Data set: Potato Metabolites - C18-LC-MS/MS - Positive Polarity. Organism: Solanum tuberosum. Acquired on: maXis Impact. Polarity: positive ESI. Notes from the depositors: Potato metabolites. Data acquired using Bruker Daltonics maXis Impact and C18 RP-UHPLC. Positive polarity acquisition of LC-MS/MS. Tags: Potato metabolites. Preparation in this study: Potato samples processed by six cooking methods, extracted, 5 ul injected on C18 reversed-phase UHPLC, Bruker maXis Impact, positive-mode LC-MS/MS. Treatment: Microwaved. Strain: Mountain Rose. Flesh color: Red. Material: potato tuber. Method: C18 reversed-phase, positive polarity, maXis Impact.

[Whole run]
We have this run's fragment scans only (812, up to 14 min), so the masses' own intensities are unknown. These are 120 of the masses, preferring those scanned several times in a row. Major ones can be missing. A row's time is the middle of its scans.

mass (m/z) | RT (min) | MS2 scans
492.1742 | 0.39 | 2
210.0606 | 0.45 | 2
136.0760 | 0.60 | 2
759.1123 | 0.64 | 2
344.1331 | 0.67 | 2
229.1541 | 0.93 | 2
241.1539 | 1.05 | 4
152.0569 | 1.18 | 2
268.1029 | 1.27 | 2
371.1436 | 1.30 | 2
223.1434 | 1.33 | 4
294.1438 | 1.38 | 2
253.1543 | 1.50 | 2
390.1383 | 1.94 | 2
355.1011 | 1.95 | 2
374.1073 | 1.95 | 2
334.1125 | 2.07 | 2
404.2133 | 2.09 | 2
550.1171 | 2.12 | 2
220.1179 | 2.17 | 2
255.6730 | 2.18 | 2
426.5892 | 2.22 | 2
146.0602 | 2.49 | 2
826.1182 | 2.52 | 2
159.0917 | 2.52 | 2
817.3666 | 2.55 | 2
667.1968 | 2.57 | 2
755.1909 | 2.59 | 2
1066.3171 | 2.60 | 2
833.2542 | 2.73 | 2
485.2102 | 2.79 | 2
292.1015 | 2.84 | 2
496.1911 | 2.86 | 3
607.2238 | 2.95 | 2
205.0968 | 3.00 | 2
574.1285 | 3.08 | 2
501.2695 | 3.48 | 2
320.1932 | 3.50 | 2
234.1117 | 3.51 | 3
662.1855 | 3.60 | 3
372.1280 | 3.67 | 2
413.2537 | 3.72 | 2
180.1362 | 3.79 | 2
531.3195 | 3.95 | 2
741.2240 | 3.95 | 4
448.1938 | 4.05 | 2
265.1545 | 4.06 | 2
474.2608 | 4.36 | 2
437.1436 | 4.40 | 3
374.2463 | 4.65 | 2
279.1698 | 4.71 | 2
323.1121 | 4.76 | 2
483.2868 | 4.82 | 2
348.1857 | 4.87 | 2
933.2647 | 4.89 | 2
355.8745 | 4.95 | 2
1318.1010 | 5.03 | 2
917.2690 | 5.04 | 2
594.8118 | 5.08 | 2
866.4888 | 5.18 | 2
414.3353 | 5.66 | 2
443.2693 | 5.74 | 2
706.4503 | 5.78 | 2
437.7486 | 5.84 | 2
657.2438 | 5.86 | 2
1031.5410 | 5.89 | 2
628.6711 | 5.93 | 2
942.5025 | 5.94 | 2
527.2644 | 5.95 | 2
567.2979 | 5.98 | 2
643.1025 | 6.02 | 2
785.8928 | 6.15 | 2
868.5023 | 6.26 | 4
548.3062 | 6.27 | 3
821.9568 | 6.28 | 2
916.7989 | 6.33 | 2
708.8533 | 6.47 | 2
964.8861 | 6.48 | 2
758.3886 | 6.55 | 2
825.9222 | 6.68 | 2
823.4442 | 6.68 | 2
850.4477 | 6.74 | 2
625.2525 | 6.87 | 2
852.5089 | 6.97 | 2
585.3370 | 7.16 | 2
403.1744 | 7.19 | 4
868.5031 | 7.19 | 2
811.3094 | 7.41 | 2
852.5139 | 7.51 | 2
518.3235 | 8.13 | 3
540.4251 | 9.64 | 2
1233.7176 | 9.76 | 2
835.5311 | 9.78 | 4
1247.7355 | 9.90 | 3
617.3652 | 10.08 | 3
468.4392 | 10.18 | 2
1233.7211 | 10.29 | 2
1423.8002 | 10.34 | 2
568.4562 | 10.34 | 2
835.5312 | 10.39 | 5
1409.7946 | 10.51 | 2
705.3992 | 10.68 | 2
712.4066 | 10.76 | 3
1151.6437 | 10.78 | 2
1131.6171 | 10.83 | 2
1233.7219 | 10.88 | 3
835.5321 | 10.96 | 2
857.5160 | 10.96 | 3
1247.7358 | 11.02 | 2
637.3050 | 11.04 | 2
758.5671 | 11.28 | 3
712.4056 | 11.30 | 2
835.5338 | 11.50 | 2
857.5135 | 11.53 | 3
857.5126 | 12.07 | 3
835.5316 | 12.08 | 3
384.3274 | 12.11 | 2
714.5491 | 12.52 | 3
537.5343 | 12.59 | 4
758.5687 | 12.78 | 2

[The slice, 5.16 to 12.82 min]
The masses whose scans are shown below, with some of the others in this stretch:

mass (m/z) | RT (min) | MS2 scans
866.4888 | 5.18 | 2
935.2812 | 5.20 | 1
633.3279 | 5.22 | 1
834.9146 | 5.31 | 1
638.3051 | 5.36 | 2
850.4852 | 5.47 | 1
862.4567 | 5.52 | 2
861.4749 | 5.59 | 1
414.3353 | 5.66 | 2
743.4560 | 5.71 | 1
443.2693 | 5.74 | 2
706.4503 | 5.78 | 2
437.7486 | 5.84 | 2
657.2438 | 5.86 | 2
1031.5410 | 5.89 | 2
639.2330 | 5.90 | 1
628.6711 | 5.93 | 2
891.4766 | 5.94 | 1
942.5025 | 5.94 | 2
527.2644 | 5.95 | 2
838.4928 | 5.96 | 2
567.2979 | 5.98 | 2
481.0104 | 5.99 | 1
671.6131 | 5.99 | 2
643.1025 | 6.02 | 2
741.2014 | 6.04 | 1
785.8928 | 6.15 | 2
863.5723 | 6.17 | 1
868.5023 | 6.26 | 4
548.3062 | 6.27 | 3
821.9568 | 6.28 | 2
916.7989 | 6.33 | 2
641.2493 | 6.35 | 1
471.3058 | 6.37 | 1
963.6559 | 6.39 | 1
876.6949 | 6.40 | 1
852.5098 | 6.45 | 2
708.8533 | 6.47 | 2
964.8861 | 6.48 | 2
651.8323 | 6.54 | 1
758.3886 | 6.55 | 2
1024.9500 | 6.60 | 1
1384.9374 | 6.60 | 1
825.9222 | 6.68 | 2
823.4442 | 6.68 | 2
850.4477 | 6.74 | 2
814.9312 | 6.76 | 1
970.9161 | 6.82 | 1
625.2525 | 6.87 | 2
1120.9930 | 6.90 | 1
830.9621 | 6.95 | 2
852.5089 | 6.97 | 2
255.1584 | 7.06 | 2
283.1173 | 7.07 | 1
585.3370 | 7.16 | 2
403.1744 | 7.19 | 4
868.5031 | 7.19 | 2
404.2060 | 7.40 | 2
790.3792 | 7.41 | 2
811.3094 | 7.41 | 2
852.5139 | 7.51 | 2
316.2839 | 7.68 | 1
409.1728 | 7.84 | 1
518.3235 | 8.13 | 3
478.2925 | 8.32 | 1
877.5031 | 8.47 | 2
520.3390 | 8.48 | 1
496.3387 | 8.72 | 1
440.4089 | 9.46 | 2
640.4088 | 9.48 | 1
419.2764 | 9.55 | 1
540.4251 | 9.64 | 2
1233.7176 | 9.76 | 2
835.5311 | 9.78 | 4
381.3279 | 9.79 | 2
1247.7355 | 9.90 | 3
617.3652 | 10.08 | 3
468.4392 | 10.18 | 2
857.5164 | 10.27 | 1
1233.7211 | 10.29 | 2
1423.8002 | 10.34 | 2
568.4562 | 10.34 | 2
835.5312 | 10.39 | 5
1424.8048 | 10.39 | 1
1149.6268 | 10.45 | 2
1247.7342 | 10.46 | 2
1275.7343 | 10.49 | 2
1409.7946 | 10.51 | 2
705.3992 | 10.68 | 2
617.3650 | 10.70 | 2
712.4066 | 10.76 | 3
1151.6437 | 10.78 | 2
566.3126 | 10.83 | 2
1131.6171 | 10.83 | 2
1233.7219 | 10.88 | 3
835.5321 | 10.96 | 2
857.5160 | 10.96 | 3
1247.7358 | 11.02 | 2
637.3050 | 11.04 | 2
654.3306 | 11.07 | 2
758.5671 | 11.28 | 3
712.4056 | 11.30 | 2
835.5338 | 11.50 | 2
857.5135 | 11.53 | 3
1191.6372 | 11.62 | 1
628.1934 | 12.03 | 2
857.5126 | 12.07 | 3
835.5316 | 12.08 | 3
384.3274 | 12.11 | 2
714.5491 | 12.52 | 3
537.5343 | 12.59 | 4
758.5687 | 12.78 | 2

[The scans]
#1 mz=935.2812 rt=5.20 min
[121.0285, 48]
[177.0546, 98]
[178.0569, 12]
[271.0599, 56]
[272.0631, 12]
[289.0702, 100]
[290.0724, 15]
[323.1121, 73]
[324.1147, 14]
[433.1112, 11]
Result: Likely formula C43H50O23 ([M+H]+, ion C43H51O23+).
Possible structures for C43H50O23 [M+H]+ (probability): COc1cc(C=CC(=O)OC2C(C)OC(OCC3OC(OC4=C(c5ccc(O)c(O)c5)OC5=CC(O)C=C(OC6OC(CO)C(O)C(O)C6O)C5=C4)C(O)C(O)C3O)C(O)C2O)ccc1O (in silico): 16% | other: 84%
Fragment ions: 433.1112 = C21H21O10+ | 323.1121 = C16H19O7+ | 289.0702 = C15H13O6+ | 271.0599 = C15H11O5+ | 177.0546 = C10H9O3+ | 121.0285 = C7H5O2+

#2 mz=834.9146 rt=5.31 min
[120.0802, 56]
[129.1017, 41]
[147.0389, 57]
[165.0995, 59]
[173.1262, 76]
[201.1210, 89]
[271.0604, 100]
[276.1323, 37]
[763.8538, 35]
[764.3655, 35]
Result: By mass alone: 120.0802 C8H10N+. Commonly read as 120.0802 (phenylalanine immonium), though other structures fit.

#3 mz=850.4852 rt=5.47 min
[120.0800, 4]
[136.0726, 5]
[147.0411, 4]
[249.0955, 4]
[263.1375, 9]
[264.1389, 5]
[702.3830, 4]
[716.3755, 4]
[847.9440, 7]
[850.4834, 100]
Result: By mass alone: 120.0800 C8H10N+. Commonly read as 120.0800 (phenylalanine immonium), though other structures fit.

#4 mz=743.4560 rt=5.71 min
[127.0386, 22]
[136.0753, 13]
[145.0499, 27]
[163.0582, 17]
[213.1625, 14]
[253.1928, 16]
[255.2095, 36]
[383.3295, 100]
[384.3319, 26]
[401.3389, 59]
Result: The ion is C39H67O13+. Likely class: Steroids and steroid derivatives.
Fragment ions: 401.3389 = C27H45O2+ | 383.3295 = C27H43O+ | 255.2095 = C19H27+ | 213.1625 = C16H21+ | 145.0499 = C6H9O4+ | 127.0386 = C6H7O3+

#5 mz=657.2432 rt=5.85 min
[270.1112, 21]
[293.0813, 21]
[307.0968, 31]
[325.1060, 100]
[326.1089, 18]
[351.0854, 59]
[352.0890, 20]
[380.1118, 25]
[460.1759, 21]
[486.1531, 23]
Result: Likely formula C36H36N2O10 ([M+H]+, ion C36H37N2O10+).
Possible structures for C36H36N2O10 [M+H]+ (probability): COc1cc(C2Oc3c(OC)cc(C=CC(=O)NCC(O)c4ccc(O)cc4)cc3C2C(=O)NCC(O)c2ccc(O)cc2)ccc1O (in silico): 20% | other: 80%
Fragment ions: 486.1531 = C28H24NO7+ | 460.1759 = C27H26NO6+ | 380.1118 = C21H18NO6+ | 351.0854 = C20H15O6+ | 325.1060 = C19H17O5+ | 307.0968 = C19H15O4+ | 293.0813 = C18H13O4+ | 270.1112 = C16H16NO3+

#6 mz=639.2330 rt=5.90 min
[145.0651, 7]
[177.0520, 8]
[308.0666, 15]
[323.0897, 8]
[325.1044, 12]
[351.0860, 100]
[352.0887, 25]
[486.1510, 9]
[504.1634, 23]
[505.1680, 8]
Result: Likely formula C36H34N2O9 ([M+H]+, ion C36H35N2O9+).
Possible structures (probability): Tribulusamide B, COc1cc(C2Oc3c(OC)cc(C=CC(=O)NCCc4ccc(O)cc4)cc3C2C(=O)NCC(=O)c2ccc(O)cc2)ccc1O as [M+H]+: 14% | COc1cc(C=C(C(=O)NCC(O)c2ccc(O)cc2)c2cc(C=CC(=O)NCC(O)c3ccc(O)cc3)cc(OC)c2O)ccc1O as [M+H-H2O]+ (in silico): 4% | COc1cc(C=C(C(=O)NCCc2ccc(O)cc2)c2cc(C=CC(=O)NCC(=O)c3ccc(O)cc3)cc(OC)c2O)ccc1O as [M+H]+ (in silico): 3% | other: 79%
Fragment ions: 504.1634 = C28H26NO8+ | 351.0860 = C20H15O6+ | 325.1044 = C14H17N2O7+ | 323.0897 = C19H15O5+ | 308.0666 = C18H12O5+• | 145.0651 = C10H9O+

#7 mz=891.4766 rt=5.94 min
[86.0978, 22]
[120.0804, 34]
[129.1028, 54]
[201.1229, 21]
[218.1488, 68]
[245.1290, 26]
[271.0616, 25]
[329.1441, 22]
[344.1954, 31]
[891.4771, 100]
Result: By mass alone: 129.1028 C6H13N2O+, 120.0804 C8H10N+. Commonly read as 120.0804 (phenylalanine immonium), though other structures fit.

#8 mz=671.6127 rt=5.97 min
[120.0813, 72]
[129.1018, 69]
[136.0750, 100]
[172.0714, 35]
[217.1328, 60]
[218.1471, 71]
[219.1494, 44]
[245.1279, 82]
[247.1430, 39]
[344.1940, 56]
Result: By mass alone: 120.0813 C8H10N+. Commonly read as 120.0813 (phenylalanine immonium), though other structures fit.

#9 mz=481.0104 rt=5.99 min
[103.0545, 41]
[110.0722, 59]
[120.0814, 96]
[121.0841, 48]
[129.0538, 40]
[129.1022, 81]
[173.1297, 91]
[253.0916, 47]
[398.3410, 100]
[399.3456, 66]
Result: By mass alone: 120.0814 C8H10N+, 103.0545 C8H7+. Commonly read as 120.0814 (phenylalanine immonium), though other structures fit.

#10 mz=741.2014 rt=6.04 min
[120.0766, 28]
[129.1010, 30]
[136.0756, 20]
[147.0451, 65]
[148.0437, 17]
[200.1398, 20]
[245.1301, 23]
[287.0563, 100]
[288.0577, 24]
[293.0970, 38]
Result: Unassigned.

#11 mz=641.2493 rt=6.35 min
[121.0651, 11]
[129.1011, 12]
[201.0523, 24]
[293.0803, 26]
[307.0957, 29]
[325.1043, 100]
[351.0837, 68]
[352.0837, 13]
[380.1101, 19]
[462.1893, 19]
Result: Likely formula C36H36N2O9 ([M+H]+, ion C36H37N2O9+). Likely class: 2-arylbenzofuran flavonoids.
Possible structures for C36H36N2O9 [M+H]+ (probability): COc1cc(C2Oc3c(OC)cc(C=CC(=O)NCCc4ccc(O)cc4)cc3C2C(=O)NCC(O)c2ccc(O)cc2)ccc1O (in silico): 15% | other: 85%
Fragment ions: 462.1893 = C27H28NO6+ | 380.1101 = C18H20O9+• | 351.0837 = C15H15N2O8+ | 325.1043 = C14H17N2O7+ | 307.0957 = C19H15O4+ | 293.0803 = C18H13O4+ | 121.0651 = C8H9O+

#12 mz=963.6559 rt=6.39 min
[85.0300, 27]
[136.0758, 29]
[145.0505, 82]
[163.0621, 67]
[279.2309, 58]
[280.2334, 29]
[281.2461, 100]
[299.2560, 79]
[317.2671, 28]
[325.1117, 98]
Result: Not annotated.

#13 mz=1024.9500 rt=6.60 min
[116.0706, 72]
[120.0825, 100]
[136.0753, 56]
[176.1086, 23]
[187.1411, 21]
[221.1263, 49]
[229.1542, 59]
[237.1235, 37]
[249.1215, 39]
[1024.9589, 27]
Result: By mass alone: 116.0706 C5H10NO2+.

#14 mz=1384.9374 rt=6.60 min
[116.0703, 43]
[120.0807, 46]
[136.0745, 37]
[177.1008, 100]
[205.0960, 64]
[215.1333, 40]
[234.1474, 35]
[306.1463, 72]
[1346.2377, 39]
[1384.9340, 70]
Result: By mass alone: 120.0807 C8H10N+, 116.0703 C5H10NO2+. Commonly read as 120.0807 (phenylalanine immonium), though other structures fit.

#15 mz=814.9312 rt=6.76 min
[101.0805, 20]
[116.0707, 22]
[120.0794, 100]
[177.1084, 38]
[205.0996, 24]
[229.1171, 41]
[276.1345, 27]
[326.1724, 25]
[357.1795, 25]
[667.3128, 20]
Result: By mass alone: 116.0707 C5H10NO2+.

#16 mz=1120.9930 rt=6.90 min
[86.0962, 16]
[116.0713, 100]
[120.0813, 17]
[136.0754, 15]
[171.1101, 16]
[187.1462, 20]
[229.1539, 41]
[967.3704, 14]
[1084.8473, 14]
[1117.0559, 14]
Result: By mass alone: 120.0813 C8H10N+, 116.0713 C5H10NO2+, 86.0962 C5H12N+. Commonly read as 120.0813 (phenylalanine immonium), 86.0962 (leucine or isoleucine immonium), though other structures fit.

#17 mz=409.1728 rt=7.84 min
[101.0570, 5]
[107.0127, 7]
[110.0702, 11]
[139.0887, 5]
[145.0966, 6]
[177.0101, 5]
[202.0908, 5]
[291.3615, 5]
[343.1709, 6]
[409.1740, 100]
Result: Best ion formula, uncertain: C21H26N2NaO5+. Another ion of the same compound would help confirm this.

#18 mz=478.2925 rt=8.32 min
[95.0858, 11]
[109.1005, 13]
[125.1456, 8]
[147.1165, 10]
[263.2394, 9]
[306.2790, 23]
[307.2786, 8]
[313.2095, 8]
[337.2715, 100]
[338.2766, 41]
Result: [M+H]+ of LPE 18:2, C23H44NO7P (rule-based lipid annotation). The chain is known only by its carbons and double bonds.
Fragment ions: 337.2715 = C21H37O3+ | 306.2790 = C20H36NO+ | 147.1165 = C11H15+ | 109.1005 = C8H13+ | 95.0858 = C7H11+

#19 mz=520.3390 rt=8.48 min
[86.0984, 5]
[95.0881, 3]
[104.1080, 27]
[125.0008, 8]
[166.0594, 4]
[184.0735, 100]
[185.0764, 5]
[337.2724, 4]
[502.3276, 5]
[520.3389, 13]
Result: Fragments are those of a lysophosphatidylcholine. Mass fits LPC 18:2, C26H50NO7P, as [M+H]+.
Fragment ions: 520.3389 = precursor | 502.3276 = C26H49NO6P+ loss of H2O | 184.0735 = C5H15NO4P+ | 125.0008 = C2H6O4P+ | 104.1080 = C5H14NO+

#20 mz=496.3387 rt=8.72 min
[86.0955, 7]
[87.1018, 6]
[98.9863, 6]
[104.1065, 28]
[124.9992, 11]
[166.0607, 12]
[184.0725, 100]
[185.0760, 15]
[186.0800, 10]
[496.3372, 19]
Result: Lipid: LPC 16:0 (C24H50NO7P, [M+H]+).
Fragment ions: 496.3372 = precursor | 184.0725 = C5H15NO4P+ | 124.9992 = C2H6O4P+ | 104.1065 = C5H14NO+ | 86.0955 = C5H12N+

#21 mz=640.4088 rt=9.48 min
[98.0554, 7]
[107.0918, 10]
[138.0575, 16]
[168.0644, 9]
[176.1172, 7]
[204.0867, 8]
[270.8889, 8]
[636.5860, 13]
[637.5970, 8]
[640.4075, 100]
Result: No annotation.

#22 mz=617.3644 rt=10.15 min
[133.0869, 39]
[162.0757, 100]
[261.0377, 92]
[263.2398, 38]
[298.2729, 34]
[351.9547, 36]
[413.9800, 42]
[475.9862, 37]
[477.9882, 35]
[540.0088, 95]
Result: By mass alone: 133.0869 C6H13O3+. Commonly read as 133.0869 (polyethylene glycol unit), though other structures fit.

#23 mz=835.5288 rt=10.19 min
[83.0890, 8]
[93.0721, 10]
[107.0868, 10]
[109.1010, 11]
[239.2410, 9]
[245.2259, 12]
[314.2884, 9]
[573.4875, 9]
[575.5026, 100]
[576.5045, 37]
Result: Likely formula C43H79O13P ([M+H]+, ion C43H80O13P+).
Fragment ions: 575.5026 = C37H67O4+ | 573.4875 = C37H65O4+ | 245.2259 = C18H29+ | 109.1010 = C8H13+

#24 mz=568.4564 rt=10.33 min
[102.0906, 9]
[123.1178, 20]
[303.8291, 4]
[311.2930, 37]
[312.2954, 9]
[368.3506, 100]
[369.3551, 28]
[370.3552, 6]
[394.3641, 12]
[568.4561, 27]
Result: Best ion formula, uncertain: C33H62NO6+. This scan alone may not settle the call.
Fragment ions: 568.4561 = precursor | 368.3506 = C23H46NO2+ | 311.2930 = C20H39O2+ | 123.1178 = C9H15+ | 102.0906 = C5H12NO+

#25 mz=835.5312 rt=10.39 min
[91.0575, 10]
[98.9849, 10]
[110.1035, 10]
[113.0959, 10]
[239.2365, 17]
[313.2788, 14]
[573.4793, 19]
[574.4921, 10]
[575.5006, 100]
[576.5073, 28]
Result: Likely formula C43H79O13P ([M+H]+, ion C43H80O13P+). Likely class: Glycerophospholipids.
Fragment ions: 576.5073 = C37H68O4+• | 575.5006 = C37H67O4+ | 574.4921 = C37H66O4+• | 239.2365 = C16H31O+ | 113.0959 = C7H13O+ | 98.9849 = H4O4P+

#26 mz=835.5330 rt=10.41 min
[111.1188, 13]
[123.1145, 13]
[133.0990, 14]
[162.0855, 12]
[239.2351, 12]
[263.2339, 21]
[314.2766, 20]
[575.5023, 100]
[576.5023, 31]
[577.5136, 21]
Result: Likely formula C43H79O13P ([M+H]+, ion C43H80O13P+). Likely class: Glycerophospholipids.
Fragment ions: 575.5023 = C37H67O4+

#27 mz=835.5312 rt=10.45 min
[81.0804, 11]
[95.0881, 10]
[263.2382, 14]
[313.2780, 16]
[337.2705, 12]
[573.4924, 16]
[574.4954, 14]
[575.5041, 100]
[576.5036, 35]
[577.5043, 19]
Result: Likely formula C43H79O13P ([M+H]+, ion C43H80O13P+). Likely class: Glycerophospholipids.
Fragment ions: 577.5043 = C33H69O7+ | 575.5041 = C37H67O4+ | 574.4954 = C37H66O4+• | 263.2382 = C18H31O+

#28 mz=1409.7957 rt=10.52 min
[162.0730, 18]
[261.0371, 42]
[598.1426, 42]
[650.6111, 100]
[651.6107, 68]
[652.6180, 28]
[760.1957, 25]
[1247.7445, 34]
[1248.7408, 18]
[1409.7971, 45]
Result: Mass differences fit C6H10O5 to 1247.7445.

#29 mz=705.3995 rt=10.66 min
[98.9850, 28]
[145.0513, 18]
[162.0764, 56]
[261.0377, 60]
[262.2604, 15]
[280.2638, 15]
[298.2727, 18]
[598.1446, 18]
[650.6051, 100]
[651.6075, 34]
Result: Unassigned.

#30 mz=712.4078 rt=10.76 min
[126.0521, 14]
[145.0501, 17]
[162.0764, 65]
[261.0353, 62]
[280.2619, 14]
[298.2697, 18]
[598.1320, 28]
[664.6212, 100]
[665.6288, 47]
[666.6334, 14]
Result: No confident match or formula.

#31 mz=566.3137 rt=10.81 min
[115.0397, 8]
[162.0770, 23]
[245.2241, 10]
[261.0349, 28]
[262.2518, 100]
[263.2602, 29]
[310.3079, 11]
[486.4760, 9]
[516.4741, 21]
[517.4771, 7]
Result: By mass alone: 115.0397 C5H7O3+.

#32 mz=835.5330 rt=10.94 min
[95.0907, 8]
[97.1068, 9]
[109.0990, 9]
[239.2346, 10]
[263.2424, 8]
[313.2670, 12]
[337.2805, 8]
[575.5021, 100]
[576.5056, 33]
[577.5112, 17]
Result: Likely formula C43H79O13P ([M+H]+, ion C43H80O13P+). Likely class: Glycerophospholipids.
Fragment ions: 575.5021 = C37H67O4+

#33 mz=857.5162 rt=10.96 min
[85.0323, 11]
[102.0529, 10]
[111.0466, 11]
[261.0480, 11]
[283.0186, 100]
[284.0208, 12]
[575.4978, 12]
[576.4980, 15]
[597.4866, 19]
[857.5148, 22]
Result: Elutes with scan 32, and together they fit one molecule, C43H79O13P, as [M+H]+ there and [M+Na]+ here. Probably PI 34:2, C43H79O13P, as [M+Na]+.
Fragment ions: 857.5148 = precursor | 283.0186 = C6H13NaO9P+

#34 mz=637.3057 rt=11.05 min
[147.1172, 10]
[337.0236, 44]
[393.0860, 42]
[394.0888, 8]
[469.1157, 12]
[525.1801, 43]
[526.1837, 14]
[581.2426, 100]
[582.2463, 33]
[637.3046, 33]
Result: Best ion formula, uncertain: C33H51O8P2+.
Fragment ions: 637.3046 = precursor | 581.2426 = C29H43O8P2+ loss of C4H8 | 525.1801 = C25H35O8P2+ | 469.1157 = C21H27O8P2+ | 393.0860 = C15H23O8P2+ | 337.0236 = C11H15O8P2+ | 147.1172 = C11H15+

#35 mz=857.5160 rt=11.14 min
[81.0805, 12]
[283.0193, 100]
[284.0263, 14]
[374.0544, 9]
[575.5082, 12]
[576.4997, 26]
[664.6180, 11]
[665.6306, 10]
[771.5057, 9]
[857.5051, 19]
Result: Comes out with scan 32, and the two masses fit one molecule, C43H79O13P, as [M+H]+ there and [M+Na]+ here. Probably PI 34:2, C43H79O13P, as [M+Na]+.
Fragment ions: 857.5051 = precursor | 283.0193 = C6H13NaO9P+

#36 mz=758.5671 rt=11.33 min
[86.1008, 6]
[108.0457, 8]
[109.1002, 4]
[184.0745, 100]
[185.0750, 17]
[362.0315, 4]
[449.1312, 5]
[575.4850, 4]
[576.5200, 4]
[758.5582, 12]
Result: Fragments are those of a phosphatidylcholine. Mass fits PC 34:2, C42H80NO8P, as [M+H]+.
Fragment ions: 109.1002 = C8H13+

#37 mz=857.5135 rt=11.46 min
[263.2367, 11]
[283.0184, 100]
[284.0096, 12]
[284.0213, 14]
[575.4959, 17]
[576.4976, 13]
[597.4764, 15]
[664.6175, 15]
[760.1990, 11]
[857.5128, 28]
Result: Likely formula C43H79O13P ([M+Na]+, ion C43H79NaO13P+). Likely class: Glycerophospholipids.
Fragment ions: 857.5128 = precursor | 283.0184 = C6H13NaO9P+ | 263.2367 = C18H31O+

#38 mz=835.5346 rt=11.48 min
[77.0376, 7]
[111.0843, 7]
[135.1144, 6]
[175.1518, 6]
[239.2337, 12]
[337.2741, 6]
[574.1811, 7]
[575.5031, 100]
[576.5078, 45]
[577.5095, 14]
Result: Appears at about the same time as scan 37, and the two masses fit one molecule, C43H79O13P, as [M+Na]+ there and [M+H]+ here. The ion is then C43H80O13P+.
Fragment ions: 575.5031 = C37H67O4+ | 337.2741 = C21H37O3+ | 77.0376 = C6H5+

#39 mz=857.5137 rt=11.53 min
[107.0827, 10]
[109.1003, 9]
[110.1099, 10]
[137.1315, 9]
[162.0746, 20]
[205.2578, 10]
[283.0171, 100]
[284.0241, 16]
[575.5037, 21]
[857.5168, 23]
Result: Probably PI 34:2, C43H79O13P, as [M+Na]+.
Fragment ions: 857.5168 = precursor | 137.1315 = C10H17+ | 109.1003 = C8H13+

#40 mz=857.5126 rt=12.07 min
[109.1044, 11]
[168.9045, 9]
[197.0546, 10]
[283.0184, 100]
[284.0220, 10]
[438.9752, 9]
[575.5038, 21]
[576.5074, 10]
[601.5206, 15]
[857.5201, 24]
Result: Likely formula C43H79O13P ([M+Na]+, ion C43H79NaO13P+). Likely class: Glycerophospholipids.
Fragment ions: 857.5201 = precursor | 283.0184 = C6H13NaO9P+

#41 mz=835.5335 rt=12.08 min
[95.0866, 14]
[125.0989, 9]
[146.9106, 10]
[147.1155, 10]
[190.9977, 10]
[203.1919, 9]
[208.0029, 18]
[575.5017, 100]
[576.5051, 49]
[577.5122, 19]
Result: Comes out with scan 40, and the two masses fit one molecule, C43H79O13P, as [M+Na]+ there and [M+H]+ here. So this ion is probably C43H80O13P+.
Fragment ions: 575.5017 = C37H67O4+ | 95.0866 = C7H11+

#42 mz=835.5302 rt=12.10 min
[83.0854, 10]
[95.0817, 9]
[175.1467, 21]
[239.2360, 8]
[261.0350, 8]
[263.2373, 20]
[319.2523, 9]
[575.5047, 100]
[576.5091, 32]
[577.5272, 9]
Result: Appears at about the same time as scan 40, and together they fit one molecule, C43H79O13P, as [M+Na]+ there and [M+H]+ here. The ion is then C43H80O13P+.
Fragment ions: 575.5047 = C37H67O4+ | 263.2373 = C18H31O+ | 239.2360 = C16H31O+ | 83.0854 = C6H11+

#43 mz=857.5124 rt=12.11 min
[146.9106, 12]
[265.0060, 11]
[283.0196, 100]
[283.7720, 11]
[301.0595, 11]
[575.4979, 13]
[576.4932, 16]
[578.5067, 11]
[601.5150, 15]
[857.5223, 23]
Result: Probably PI 34:2, C43H79O13P, as [M+Na]+.

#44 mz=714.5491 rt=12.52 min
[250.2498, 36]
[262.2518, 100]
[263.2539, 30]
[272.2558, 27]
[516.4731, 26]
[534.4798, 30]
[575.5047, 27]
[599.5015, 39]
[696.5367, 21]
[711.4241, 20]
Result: Probably HexCer 34:2;O3, C40H75NO9, as [M+H]+.

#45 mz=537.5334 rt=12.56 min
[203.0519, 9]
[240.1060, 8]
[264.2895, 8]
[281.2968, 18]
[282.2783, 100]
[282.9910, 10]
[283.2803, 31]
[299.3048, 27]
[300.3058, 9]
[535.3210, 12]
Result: Best ion formula, uncertain: C34H69N2O2+.
Possible structures for C34H68N2O2 [M+H]+ (probability): N-[2-(hexadecanoylamino)ethyl]hexadecanamide, CCCCCCCCCCCCCCCC(=O)NCCNC(=O)CCCCCCCCCCCCCCC: 38% | other: 62%
Fragment ions: 299.3048 = C18H39N2O+ | 282.2783 = C18H36NO+ | 281.2968 = C18H37N2+

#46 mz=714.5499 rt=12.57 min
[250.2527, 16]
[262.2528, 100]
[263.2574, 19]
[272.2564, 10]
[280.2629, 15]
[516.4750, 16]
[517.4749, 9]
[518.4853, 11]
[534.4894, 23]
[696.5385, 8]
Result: A weak lead: HexCer 34:2;O3, C40H75NO9, [M+H]+.
Fragment ions: 696.5385 = C40H74NO8+ loss of H2O | 534.4894 = C34H64NO3+ | 518.4853 = C38H62+• | 517.4749 = C38H61+ | 280.2629 = C18H34NO+ | 262.2528 = C18H32N+ | 250.2527 = C17H32N+

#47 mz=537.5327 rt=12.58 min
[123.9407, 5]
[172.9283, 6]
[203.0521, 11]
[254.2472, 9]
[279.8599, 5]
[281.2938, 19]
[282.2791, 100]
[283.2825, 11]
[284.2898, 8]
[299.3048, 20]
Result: Likely formula C34H68N2O2 ([M+H]+, ion C34H69N2O2+). This scan alone may not settle the call.
Possible structures for C34H68N2O2 [M+H]+ (probability): N-[2-(hexadecanoylamino)ethyl]hexadecanamide, CCCCCCCCCCCCCCCC(=O)NCCNC(=O)CCCCCCCCCCCCCCC: 27% | 2-hexyl-N-[2-(2-hexyldecanoylamino)ethyl]decanamide, CCCCCCCCC(CCCCCC)C(=O)NCCNC(=O)C(CCCCCC)CCCCCCCC: 3% | other: 70%
Fragment ions: 299.3048 = C18H39N2O+ | 282.2791 = C18H36NO+ | 281.2938 = C18H37N2+ | 254.2472 = C16H32NO+

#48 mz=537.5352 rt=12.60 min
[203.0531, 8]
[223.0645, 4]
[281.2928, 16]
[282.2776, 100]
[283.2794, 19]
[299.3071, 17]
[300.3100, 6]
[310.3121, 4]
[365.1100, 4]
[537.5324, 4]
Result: Likely formula C34H68N2O2 ([M+H]+, ion C34H69N2O2+). This scan alone may not settle the call.
Possible structures for C34H68N2O2 [M+H]+ (probability): N-[2-(hexadecanoylamino)ethyl]hexadecanamide, CCCCCCCCCCCCCCCC(=O)NCCNC(=O)CCCCCCCCCCCCCCC: 22% | 2-hexyl-N-[2-(2-hexyldecanoylamino)ethyl]decanamide, CCCCCCCCC(CCCCCC)C(=O)NCCNC(=O)C(CCCCCC)CCCCCCCC: 3% | other: 75%
Fragment ions: 537.5324 = precursor | 299.3071 = C18H39N2O+ | 282.2776 = C18H36NO+

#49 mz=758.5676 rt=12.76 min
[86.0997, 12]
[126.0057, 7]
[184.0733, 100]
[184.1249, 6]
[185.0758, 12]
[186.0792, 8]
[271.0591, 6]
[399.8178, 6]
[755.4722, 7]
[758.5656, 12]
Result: Lipid: PC 34:2 (C42H80NO8P, [M+H]+).
Fragment ions: 758.5656 = precursor | 184.0733 = C5H15NO4P+

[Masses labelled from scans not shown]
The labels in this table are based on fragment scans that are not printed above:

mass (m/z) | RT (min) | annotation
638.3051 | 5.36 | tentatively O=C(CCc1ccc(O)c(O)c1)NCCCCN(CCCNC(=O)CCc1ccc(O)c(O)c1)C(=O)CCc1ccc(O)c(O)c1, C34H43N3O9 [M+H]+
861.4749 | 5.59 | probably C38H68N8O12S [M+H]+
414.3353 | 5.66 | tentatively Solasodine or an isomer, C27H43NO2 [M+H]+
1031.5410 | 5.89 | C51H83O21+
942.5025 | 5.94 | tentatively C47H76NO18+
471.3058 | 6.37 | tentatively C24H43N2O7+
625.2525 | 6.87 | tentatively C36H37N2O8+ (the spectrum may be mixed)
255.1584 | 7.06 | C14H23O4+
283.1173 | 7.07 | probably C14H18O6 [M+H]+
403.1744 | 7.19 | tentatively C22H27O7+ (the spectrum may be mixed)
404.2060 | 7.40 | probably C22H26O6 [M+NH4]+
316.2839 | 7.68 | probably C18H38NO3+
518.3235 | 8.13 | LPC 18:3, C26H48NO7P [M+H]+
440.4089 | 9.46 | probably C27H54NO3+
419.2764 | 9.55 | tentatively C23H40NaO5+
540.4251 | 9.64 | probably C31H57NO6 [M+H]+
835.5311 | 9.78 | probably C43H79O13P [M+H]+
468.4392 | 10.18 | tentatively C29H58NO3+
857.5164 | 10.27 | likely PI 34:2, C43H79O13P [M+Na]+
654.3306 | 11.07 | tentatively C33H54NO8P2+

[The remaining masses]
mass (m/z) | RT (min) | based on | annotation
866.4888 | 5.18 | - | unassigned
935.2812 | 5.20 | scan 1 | probably C43H50O23 [M+H]+
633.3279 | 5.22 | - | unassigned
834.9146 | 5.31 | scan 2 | unassigned
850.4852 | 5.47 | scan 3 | unassigned
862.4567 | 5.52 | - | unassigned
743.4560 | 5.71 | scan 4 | C39H67O13+
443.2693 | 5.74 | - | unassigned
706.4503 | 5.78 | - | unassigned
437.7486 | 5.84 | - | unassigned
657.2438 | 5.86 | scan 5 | probably C36H36N2O10 [M+H]+
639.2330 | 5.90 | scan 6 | probably C36H34N2O9 [M+H]+
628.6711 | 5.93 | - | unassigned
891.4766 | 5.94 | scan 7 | unassigned
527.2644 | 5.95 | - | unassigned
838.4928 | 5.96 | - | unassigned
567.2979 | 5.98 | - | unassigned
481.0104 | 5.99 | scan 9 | unassigned
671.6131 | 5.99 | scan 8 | unassigned
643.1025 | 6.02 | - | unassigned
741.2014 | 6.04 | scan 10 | unassigned
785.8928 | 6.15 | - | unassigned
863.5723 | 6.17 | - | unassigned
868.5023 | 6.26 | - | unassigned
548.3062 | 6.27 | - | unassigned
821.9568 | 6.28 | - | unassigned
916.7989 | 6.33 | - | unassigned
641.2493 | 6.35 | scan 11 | probably C36H36N2O9 [M+H]+
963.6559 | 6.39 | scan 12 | unassigned
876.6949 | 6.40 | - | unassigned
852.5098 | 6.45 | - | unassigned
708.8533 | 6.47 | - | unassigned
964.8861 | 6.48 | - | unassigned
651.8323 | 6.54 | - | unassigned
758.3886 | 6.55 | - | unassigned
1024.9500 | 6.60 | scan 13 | unassigned
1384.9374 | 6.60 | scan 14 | unassigned
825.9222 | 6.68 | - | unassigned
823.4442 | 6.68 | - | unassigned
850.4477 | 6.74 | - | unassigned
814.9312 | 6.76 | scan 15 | unassigned
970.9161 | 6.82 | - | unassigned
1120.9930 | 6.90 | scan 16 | unassigned
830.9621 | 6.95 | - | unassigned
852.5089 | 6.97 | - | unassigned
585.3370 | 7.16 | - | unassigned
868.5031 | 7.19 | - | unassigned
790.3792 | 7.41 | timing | probably [2M+NH4]+ of the molecule that gives 404.2060 (C22H26O6)
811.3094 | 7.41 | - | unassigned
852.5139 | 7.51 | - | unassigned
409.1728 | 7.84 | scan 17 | tentatively C21H26N2NaO5+
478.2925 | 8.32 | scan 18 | LPE 18:2, C23H44NO7P [M+H]+
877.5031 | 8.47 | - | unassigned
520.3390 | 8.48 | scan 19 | LPC 18:2, C26H50NO7P [M+H]+
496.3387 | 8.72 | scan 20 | LPC 16:0, C24H50NO7P [M+H]+
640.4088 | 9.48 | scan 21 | unassigned
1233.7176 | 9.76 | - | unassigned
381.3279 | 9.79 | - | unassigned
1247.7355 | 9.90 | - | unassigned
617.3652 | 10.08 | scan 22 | unassigned
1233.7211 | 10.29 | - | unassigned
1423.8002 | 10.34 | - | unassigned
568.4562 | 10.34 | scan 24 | tentatively C33H62NO6+
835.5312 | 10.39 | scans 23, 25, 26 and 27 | probably C43H79O13P [M+H]+
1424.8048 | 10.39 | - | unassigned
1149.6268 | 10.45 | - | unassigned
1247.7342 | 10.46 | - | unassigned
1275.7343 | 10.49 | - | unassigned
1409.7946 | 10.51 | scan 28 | unassigned
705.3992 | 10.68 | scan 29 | unassigned
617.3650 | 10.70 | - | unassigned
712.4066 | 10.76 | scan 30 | unassigned
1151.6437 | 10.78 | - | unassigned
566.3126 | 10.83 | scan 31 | unassigned
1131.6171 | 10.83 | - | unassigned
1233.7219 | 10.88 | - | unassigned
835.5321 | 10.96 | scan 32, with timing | probably [M+H]+ of the molecule that gives 857.5160 (likely PI 34:2)
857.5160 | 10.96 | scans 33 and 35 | likely PI 34:2, C43H79O13P [M+Na]+
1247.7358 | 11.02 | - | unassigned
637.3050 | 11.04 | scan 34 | tentatively C33H51O8P2+
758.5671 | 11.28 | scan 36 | PC 34:2, C42H80NO8P [M+H]+
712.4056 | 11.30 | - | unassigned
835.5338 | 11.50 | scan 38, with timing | probably [M+H]+ of the molecule that gives 857.5135 (likely PI 34:2)
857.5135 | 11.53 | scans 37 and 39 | likely PI 34:2, C43H79O13P [M+Na]+
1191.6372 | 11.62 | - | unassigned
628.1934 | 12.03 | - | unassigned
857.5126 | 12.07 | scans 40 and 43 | likely PI 34:2, C43H79O13P [M+Na]+
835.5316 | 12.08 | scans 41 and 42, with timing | probably [M+H]+ of the molecule that gives 857.5126 (likely PI 34:2)
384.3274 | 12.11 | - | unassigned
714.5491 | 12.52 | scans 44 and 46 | likely HexCer 34:2;O3, C40H75NO9 [M+H]+
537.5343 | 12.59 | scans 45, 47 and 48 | probably C34H68N2O2 [M+H]+
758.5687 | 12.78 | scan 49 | PC 34:2, C42H80NO8P [M+H]+

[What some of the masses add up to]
- At 7.40 min, 2 masses probably come from one molecule, C22H26O6: 404.2060 [M+NH4]+ and 790.3792 [2M+NH4]+.
- At 10.96 min, 2 masses probably come from one molecule, likely PI 34:2 (C43H79O13P): 857.5160 [M+Na]+ and 835.5321 [M+H]+.
- At 11.53 min, 2 masses probably come from one molecule, likely PI 34:2 (C43H79O13P): 857.5135 [M+Na]+ and 835.5338 [M+H]+.
- At 12.07 min, 2 masses probably come from one molecule, likely PI 34:2 (C43H79O13P): 857.5126 [M+Na]+ and 835.5316 [M+H]+.